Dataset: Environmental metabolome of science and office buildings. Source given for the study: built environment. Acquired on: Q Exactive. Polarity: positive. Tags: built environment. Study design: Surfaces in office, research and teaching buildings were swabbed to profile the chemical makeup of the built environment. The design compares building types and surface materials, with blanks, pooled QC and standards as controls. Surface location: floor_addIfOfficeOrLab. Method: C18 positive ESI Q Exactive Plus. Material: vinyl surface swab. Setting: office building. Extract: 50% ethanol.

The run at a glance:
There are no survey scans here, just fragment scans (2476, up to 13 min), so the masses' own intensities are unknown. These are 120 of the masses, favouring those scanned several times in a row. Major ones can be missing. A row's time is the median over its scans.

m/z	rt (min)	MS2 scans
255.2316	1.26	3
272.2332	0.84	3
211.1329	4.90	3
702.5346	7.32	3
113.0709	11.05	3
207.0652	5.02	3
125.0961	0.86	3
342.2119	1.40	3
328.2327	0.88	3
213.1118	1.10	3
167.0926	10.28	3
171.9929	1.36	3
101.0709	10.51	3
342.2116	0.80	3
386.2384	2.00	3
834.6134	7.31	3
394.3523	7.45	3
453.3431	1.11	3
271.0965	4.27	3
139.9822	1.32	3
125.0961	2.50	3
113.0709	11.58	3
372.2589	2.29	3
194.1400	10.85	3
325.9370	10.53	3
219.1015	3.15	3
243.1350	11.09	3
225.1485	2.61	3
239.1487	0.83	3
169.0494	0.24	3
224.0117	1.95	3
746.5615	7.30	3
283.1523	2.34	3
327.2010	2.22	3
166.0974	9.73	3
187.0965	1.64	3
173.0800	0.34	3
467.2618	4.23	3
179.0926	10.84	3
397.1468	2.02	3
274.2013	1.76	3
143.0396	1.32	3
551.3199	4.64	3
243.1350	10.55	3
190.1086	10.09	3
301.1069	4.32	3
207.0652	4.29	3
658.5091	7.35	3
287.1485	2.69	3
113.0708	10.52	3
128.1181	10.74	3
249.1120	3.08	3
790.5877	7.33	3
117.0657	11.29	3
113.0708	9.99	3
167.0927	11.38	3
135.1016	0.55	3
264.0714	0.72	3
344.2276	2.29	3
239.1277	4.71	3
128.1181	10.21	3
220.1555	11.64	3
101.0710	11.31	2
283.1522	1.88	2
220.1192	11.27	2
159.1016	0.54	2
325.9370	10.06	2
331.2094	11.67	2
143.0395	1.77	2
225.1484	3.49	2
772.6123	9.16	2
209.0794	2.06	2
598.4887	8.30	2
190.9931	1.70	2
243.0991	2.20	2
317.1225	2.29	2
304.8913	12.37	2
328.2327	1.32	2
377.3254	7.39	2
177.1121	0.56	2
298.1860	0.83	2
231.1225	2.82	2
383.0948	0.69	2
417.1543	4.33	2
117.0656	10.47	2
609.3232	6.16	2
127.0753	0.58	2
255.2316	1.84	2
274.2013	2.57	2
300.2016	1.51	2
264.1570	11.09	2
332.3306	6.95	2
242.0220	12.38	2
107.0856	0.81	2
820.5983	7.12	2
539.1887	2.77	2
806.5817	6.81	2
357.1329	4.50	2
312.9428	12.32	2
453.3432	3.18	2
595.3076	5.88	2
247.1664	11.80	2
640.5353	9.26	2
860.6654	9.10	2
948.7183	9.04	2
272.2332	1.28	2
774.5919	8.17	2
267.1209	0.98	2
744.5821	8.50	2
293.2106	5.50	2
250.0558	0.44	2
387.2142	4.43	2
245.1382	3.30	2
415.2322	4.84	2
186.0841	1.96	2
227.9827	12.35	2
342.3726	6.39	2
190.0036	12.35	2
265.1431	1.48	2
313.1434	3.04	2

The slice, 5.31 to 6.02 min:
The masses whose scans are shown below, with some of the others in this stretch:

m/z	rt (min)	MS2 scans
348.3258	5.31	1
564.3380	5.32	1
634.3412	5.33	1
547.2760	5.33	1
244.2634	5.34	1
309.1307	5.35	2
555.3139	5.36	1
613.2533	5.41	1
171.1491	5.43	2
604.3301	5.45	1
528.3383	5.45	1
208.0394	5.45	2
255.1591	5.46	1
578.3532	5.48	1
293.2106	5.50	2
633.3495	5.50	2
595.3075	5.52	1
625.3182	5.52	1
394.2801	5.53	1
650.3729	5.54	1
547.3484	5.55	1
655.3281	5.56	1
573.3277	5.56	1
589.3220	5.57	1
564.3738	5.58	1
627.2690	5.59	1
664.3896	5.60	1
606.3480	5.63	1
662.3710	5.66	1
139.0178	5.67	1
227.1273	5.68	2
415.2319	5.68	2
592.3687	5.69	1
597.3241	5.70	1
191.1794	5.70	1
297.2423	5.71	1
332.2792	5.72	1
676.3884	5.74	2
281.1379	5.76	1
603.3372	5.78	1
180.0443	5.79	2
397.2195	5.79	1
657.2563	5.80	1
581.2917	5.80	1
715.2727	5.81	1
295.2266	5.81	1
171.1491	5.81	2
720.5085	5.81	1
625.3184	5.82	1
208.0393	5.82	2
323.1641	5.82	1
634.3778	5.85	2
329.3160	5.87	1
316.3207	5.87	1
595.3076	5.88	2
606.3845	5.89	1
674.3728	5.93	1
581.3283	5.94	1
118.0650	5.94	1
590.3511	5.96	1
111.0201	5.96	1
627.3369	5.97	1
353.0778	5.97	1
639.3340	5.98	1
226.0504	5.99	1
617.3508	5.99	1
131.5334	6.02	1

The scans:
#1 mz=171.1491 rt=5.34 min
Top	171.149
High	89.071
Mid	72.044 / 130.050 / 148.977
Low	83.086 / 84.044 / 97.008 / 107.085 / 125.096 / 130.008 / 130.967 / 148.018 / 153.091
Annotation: Ion C9H19N2O+, likely [M+H]+ of C9H18N2O; structure open.
Peaks: m/z 72.044 C3H6NO+ (C6H13N lost) | m/z 83.086 C6H11+ (C3H8N2O lost) | m/z 84.044 C4H6NO+ (C5H13N lost) | m/z 89.071 C3H9N2O+ (C6H10 lost) | m/z 107.085 C8H11+ | m/z 125.096 C8H13O+ (CH6N2 lost) | m/z 171.149 C9H19N2O+ (precursor)
Chance of each structure for C9H18N2O [M+H]+: 3-Cyclohexyl-1,1-dimethylurea, CN(C)C(=O)NC1CCCCC1 (0.14) | none of these (0.86)

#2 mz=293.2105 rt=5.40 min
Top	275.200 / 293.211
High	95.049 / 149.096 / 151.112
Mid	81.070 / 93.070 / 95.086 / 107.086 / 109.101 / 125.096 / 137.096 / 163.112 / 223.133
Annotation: Composition C18H29O3+; not identified further.
Peaks: m/z 81.070 C6H9+ | m/z 93.070 C7H9+ | m/z 95.049 C6H7O+ | m/z 95.086 C7H11+ | m/z 107.086 C8H11+ | m/z 109.101 C8H13+ | m/z 125.096 C8H13O+ | m/z 137.096 C9H13O+ | m/z 149.096 C10H13O+ | m/z 151.112 C10H15O+ | m/z 163.112 C11H15O+ | m/z 223.133 C13H19O3+ (C5H10 lost) | m/z 275.200 C18H27O2+ (H2O lost) | m/z 293.211 C18H29O3+ (precursor)

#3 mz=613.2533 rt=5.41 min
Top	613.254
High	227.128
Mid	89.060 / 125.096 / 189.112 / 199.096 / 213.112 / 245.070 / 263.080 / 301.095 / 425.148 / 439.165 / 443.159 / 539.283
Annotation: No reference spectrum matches. No confident formula. By mass alone: 125.096 C8H13O+, 89.060 C4H9O2+.

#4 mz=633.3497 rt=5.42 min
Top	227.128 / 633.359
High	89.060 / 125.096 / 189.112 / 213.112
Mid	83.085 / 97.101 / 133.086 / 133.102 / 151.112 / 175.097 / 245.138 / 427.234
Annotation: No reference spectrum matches. Ranked ion formulas (unconfirmed): C31H53O13+ 0.61. If right, neutral C31H52O13, [M+H]+. Under C31H53O13+: assigned product ions: 245.138 C12H21O5+, 227.128 C12H19O4+, 213.112 C11H17O4+, 189.112 C9H17O4+, 175.097 C8H15O4+, 151.112 C10H15O+, 133.102 C10H13+, 133.086 C6H13O3+, 125.096 C8H13O+, 97.101 C7H13+, 89.060 C4H9O2+, 83.085 C6H11+.

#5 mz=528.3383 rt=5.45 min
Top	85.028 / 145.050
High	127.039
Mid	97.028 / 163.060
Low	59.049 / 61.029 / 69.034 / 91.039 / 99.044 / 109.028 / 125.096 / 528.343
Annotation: Ion C24H50NO11+, likely [M+NH4]+ of C24H46O11; structure open.
Peaks: m/z 59.049 C3H7O+ | m/z 61.029 C2H5O2+ | m/z 69.034 C4H5O+ | m/z 85.028 C4H5O2+ | m/z 91.039 C3H7O3+ | m/z 97.028 C5H5O2+ | m/z 99.044 C5H7O2+ | m/z 109.028 C6H5O2+ | m/z 125.096 C8H13O+ | m/z 127.039 C6H7O3+ | m/z 145.050 C6H9O4+ | m/z 163.060 C6H11O5+ | m/z 528.343 C24H50NO11+ (precursor)
Chance of each structure for C24H46O11 [M+NH4]+: CCCCCCCCCCCCOC1OC(COC2OC(CO)C(O)C(O)C2O)C(O)C(O)C1O (0.06) | CCCCCCCCCCCCOC1OC(CO)C(OC2OC(CO)C(O)C(O)C2O)C(O)C1O (0.04) | none of these (0.90)

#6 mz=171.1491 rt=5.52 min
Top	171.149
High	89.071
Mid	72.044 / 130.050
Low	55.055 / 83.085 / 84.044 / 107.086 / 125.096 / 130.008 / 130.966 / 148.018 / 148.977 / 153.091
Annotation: Ion C9H19N2O+, likely [M+H]+ of C9H18N2O; structure open.
Peaks: m/z 55.055 C4H7+ | m/z 72.044 C3H6NO+ (C6H13N lost) | m/z 83.085 C6H11+ (C3H8N2O lost) | m/z 84.044 C4H6NO+ (C5H13N lost) | m/z 89.071 C3H9N2O+ (C6H10 lost) | m/z 107.086 C8H11+ | m/z 125.096 C8H13O+ (CH6N2 lost) | m/z 171.149 C9H19N2O+ (precursor)
Chance of each structure for C9H18N2O [M+H]+: 3-Cyclohexyl-1,1-dimethylurea, CN(C)C(=O)NC1CCCCC1 (0.14) | none of these (0.86)

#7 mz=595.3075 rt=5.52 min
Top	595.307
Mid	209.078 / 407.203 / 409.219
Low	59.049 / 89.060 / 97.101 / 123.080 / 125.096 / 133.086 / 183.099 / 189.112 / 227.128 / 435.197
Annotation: Best ion formula, uncertain: C29H48NaO11+. Another ion of the same compound would help confirm this.
Peaks: m/z 59.049 C3H7O+ | m/z 89.060 C4H9O2+ | m/z 97.101 C7H13+ | m/z 123.080 C8H11O+ | m/z 125.096 C8H13O+ | m/z 133.086 C6H13O3+ | m/z 183.099 C8H16NaO3+ | m/z 189.112 C9H17O4+ | m/z 209.078 C9H14NaO4+ | m/z 227.128 C12H19O4+ | m/z 407.203 C20H32NaO7+ | m/z 409.219 C20H34NaO7+ | m/z 435.197 C21H32NaO8+ | m/z 595.307 C29H48NaO11+ (precursor)

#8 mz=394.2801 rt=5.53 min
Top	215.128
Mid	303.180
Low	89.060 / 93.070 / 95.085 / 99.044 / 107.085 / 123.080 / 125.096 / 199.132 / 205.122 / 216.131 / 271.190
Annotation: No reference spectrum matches. Ranked ion formulas (unconfirmed): C19H40NO7+ 0.41. By mass alone: 125.096 C8H13O+, 107.085 C8H11+, 99.044 C5H7O2+.

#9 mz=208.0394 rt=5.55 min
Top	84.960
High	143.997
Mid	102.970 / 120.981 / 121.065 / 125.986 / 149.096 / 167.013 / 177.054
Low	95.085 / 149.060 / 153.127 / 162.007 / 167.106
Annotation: Likely calcium adduct ion: CaC7H10N3O2+. A better scan would help confirm this.

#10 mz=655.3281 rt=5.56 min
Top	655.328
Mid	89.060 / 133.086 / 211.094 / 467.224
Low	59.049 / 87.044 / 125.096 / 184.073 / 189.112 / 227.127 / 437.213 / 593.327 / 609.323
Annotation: Best ion formula, uncertain: C31H52NaO13+.
Peaks: m/z 59.049 C3H7O+ | m/z 87.044 C4H7O2+ | m/z 89.060 C4H9O2+ | m/z 125.096 C8H13O+ | m/z 133.086 C6H13O3+ | m/z 189.112 C9H17O4+ | m/z 211.094 C9H16NaO4+ | m/z 227.127 C12H19O4+ | m/z 437.213 C21H34NaO8+ | m/z 467.224 C22H36NaO9+ | m/z 609.323 C30H50NaO11+ (CH2O2 lost) | m/z 655.328 C31H52NaO13+ (precursor)

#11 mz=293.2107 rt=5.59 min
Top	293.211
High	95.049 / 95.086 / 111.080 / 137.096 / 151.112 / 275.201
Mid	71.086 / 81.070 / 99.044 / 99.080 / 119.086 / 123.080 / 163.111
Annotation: Composition C18H29O3+; not identified further.
Peaks: m/z 71.086 C5H11+ | m/z 81.070 C6H9+ | m/z 95.049 C6H7O+ | m/z 95.086 C7H11+ | m/z 99.044 C5H7O2+ | m/z 99.080 C6H11O+ | m/z 111.080 C7H11O+ | m/z 119.086 C9H11+ | m/z 123.080 C8H11O+ | m/z 137.096 C9H13O+ | m/z 151.112 C10H15O+ | m/z 163.111 C11H15O+ | m/z 275.201 C18H27O2+ (H2O lost) | m/z 293.211 C18H29O3+ (precursor)

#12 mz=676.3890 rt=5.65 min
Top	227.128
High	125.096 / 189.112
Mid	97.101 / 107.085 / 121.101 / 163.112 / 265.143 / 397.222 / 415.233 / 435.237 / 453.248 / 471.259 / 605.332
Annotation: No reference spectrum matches. Ranked ion formulas (unconfirmed): C33H58NO13+ 0.65. If right, neutral C33H54O13, [M+NH4]+. Under C33H58NO13+: assigned product ions: 605.332 C33H49O10+, 471.259 C24H39O9+, 453.248 C24H37O8+, 415.233 C21H35O8+, 397.222 C21H33O7+, 265.143 C15H21O4+, 227.128 C12H19O4+, 189.112 C9H17O4+, 163.112 C11H15O+, 125.096 C8H13O+, 121.101 C9H13+, 107.085 C8H11+, 97.101 C7H13+.

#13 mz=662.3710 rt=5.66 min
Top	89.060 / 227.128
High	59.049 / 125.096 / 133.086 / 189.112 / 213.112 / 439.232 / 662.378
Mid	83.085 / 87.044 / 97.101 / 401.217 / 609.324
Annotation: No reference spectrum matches. No confident formula. By mass alone: 133.086 C6H13O3+, 125.096 C8H13O+, 97.101 C7H13+, 89.060 C4H9O2+, 87.044 C4H7O2+, 83.085 C6H11+, 59.049 C3H7O+.

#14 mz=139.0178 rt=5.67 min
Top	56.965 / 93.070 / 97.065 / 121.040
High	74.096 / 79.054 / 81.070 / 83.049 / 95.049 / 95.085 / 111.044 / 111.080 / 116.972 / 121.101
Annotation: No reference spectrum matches. No confident formula.

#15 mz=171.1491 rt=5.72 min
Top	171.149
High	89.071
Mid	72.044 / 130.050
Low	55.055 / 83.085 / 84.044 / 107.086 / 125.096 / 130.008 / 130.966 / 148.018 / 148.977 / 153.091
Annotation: Ion C9H19N2O+, likely [M+H]+ of C9H18N2O; structure open.
Peaks: m/z 55.055 C4H7+ | m/z 72.044 C3H6NO+ (C6H13N lost) | m/z 83.085 C6H11+ (C3H8N2O lost) | m/z 84.044 C4H6NO+ (C5H13N lost) | m/z 89.071 C3H9N2O+ (C6H10 lost) | m/z 107.086 C8H11+ | m/z 125.096 C8H13O+ (CH6N2 lost) | m/z 171.149 C9H19N2O+ (precursor)
Chance of each structure for C9H18N2O [M+H]+: 3-Cyclohexyl-1,1-dimethylurea, CN(C)C(=O)NC1CCCCC1 (0.14) | none of these (0.86)

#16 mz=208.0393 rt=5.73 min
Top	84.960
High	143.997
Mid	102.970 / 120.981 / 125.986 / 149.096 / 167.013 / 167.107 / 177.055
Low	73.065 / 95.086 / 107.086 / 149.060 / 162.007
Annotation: Likely calcium adduct ion: CaC7H10N3O2+. A better scan would help confirm this.

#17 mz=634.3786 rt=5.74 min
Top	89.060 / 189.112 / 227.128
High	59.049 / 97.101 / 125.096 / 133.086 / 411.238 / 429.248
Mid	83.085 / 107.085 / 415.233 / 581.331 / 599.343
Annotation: Ion C31H56NO12+, likely [M+NH4]+ of C31H52O12; structure open.
Peaks: m/z 59.049 C3H7O+ | m/z 83.085 C6H11+ | m/z 89.060 C4H9O2+ | m/z 97.101 C7H13+ | m/z 107.085 C8H11+ | m/z 125.096 C8H13O+ | m/z 133.086 C6H13O3+ | m/z 189.112 C9H17O4+ | m/z 227.128 C12H19O4+ | m/z 411.238 C22H35O7+ | m/z 415.233 C21H35O8+ | m/z 429.248 C22H37O8+ | m/z 581.331 C31H49O10+ (2 H2O + NH3 lost) | m/z 599.343 C31H51O11+ (H2O + NH3 lost)

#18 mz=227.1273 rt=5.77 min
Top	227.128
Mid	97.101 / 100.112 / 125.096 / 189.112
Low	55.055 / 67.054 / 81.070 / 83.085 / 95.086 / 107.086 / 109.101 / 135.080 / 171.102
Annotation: Composition C12H19O4+; not identified further.
Peaks: m/z 55.055 C4H7+ | m/z 67.054 C5H7+ | m/z 81.070 C6H9+ | m/z 83.085 C6H11+ | m/z 95.086 C7H11+ | m/z 97.101 C7H13+ | m/z 107.086 C8H11+ | m/z 109.101 C8H13+ | m/z 125.096 C8H13O+ | m/z 135.080 C9H11O+ (C3H8O3 lost) | m/z 171.102 C9H15O3+ (C3H4O lost) | m/z 189.112 C9H17O4+ (C3H2 lost) | m/z 227.128 C12H19O4+ (precursor)

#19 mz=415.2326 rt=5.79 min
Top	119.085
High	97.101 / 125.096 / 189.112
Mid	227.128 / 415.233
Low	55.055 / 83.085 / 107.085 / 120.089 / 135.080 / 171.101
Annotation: Composition C21H35O8+; not identified further.
Peaks: m/z 55.055 C4H7+ | m/z 83.085 C6H11+ | m/z 97.101 C7H13+ | m/z 107.085 C8H11+ | m/z 119.085 C9H11+ | m/z 125.096 C8H13O+ | m/z 135.080 C9H11O+ | m/z 171.101 C9H15O3+ | m/z 189.112 C9H17O4+ | m/z 227.128 C12H19O4+ | m/z 415.233 C21H35O8+ (precursor)

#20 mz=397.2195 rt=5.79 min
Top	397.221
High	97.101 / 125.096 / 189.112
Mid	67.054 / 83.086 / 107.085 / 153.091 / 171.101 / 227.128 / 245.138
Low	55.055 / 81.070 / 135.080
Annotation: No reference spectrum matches. Ranked ion formulas (unconfirmed): C19H34NaO7+ 0.36. By mass alone: 171.101 C9H15O3+, 153.091 C9H13O2+, 135.080 C9H11O+, 125.096 C8H13O+, 107.085 C8H11+, 97.101 C7H13+, 83.086 C6H11+, 81.070 C6H9+, 67.054 C5H7+, 55.055 C4H7+.

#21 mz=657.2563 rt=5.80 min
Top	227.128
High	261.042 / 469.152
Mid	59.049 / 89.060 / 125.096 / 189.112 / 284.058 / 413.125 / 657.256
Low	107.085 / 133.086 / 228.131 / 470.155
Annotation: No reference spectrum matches. No confident formula. By mass alone: 133.086 C6H13O3+, 125.096 C8H13O+, 107.085 C8H11+, 89.060 C4H9O2+, 59.049 C3H7O+.

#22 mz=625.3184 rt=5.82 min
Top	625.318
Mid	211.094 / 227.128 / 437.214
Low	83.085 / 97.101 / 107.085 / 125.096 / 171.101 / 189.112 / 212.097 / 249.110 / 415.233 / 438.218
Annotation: Best ion formula, uncertain: C30H50NaO12+.
Peaks: m/z 83.085 C6H11+ | m/z 97.101 C7H13+ | m/z 107.085 C8H11+ | m/z 125.096 C8H13O+ | m/z 171.101 C9H15O3+ | m/z 189.112 C9H17O4+ | m/z 211.094 C9H16NaO4+ | m/z 227.128 C12H19O4+ | m/z 249.110 C12H18NaO4+ | m/z 415.233 C21H35O8+ | m/z 437.214 C21H34NaO8+ | m/z 625.318 C30H50NaO12+ (precursor)

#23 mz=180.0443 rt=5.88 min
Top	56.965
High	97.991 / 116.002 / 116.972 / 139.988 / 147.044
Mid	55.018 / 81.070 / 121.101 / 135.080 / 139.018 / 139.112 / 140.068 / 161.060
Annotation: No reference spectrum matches. No confident formula. By mass alone: 55.018 C3H3O+.

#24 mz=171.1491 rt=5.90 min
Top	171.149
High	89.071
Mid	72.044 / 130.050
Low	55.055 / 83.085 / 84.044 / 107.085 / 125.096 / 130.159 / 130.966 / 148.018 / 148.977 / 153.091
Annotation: Ion C9H19N2O+, likely [M+H]+ of C9H18N2O; structure open.
Peaks: m/z 55.055 C4H7+ | m/z 72.044 C3H6NO+ (C6H13N lost) | m/z 83.085 C6H11+ (C3H8N2O lost) | m/z 84.044 C4H6NO+ (C5H13N lost) | m/z 89.071 C3H9N2O+ (C6H10 lost) | m/z 107.085 C8H11+ | m/z 125.096 C8H13O+ (CH6N2 lost) | m/z 171.149 C9H19N2O+ (precursor)
Chance of each structure for C9H18N2O [M+H]+: 3-Cyclohexyl-1,1-dimethylurea, CN(C)C(=O)NC1CCCCC1 (0.14) | none of these (0.86)

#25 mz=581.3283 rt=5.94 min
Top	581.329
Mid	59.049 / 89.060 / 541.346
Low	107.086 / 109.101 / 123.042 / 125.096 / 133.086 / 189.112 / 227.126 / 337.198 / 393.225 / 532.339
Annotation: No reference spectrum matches. No confident formula. By mass alone: 133.086 C6H13O3+, 125.096 C8H13O+, 109.101 C8H13+, 107.086 C8H11+, 89.060 C4H9O2+, 59.049 C3H7O+.

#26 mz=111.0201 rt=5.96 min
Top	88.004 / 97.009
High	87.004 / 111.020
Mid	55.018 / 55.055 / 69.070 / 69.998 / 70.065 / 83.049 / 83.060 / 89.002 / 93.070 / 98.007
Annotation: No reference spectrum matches. No confident formula. By mass alone: 55.018 C3H3O+.

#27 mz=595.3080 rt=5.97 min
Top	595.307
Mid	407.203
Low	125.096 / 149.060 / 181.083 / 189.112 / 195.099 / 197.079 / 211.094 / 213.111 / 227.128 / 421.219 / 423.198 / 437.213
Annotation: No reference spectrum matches. Ranked ion formulas (unconfirmed): C29H48NaO11+ 0.26. By mass alone: 125.096 C8H13O+.

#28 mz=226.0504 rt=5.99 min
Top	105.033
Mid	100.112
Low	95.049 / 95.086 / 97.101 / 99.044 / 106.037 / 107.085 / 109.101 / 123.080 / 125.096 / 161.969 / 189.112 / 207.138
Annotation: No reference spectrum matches. No confident formula.

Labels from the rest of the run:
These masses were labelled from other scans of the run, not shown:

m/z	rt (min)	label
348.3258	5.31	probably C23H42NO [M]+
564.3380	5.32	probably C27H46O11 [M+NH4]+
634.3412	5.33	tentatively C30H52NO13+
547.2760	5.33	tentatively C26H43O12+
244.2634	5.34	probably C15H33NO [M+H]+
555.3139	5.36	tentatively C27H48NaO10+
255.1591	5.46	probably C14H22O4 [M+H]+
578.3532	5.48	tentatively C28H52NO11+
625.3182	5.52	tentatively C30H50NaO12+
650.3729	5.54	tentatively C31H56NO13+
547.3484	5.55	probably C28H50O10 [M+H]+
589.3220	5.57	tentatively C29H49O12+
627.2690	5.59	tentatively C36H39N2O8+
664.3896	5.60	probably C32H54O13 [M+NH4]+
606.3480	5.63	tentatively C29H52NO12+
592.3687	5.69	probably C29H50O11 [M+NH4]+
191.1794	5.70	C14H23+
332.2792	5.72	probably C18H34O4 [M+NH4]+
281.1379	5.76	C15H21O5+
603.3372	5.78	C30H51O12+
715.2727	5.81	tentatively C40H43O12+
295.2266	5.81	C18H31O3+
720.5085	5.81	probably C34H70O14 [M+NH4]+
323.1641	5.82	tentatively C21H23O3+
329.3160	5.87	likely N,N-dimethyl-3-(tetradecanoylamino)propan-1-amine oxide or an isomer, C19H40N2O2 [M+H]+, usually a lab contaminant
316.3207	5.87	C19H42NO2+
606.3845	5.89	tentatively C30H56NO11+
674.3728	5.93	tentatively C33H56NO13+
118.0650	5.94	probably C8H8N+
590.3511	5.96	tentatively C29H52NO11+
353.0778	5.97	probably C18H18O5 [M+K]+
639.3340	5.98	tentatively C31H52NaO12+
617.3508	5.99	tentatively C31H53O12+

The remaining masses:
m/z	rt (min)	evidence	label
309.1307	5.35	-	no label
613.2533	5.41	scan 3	no label
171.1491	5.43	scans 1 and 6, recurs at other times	probably C9H18N2O [M+H]+ (perhaps background, or a peak's tail)
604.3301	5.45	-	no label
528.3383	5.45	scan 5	probably C24H46O11 [M+NH4]+
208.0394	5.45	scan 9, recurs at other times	probably a calcium adduct ion (perhaps background, or a peak's tail)
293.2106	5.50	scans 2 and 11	C18H29O3+
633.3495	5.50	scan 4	no label
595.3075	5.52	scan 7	tentatively C29H48NaO11+
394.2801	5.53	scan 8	no label
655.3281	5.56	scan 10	tentatively C31H52NaO13+
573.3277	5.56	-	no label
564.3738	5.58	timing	probably [M+NH4]+ of the molecule that gives 547.3484 (C28H50O10)
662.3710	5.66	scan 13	no label
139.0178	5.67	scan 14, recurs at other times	no label (perhaps background, or a peak's tail)
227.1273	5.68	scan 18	C12H19O4+
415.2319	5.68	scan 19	C21H35O8+
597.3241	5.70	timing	probably [M+Na]+ of the molecule that gives 592.3687 (C29H50O11)
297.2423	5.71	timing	probably [M+H-H2O]+ of the molecule that gives 332.2792 (C18H34O4)
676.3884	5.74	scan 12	no label
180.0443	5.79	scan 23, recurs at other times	no label (perhaps background, or a peak's tail)
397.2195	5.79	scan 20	no label
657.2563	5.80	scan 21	no label
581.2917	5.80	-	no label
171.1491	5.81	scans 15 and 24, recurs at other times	probably C9H18N2O [M+H]+ (perhaps background, or a peak's tail)
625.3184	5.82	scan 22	tentatively C30H50NaO12+
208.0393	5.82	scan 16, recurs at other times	probably a calcium adduct ion (perhaps background, or a peak's tail)
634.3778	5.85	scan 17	probably C31H52O12 [M+NH4]+
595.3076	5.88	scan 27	no label
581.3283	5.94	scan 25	no label
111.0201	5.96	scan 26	no label
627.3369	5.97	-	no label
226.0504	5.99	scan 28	no label
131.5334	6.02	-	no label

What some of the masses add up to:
- At 5.55 min, 2 masses probably come from one molecule, C28H50O10: 547.3484 [M+H]+ and 564.3738 [M+NH4]+.
- At 5.69 min, 2 masses probably come from one molecule, C29H50O11: 592.3687 [M+NH4]+ and 597.3241 [M+Na]+.
- At 5.72 min, 2 masses probably come from one molecule, C18H34O4: 332.2792 [M+NH4]+ and 297.2423 [M+H-H2O]+.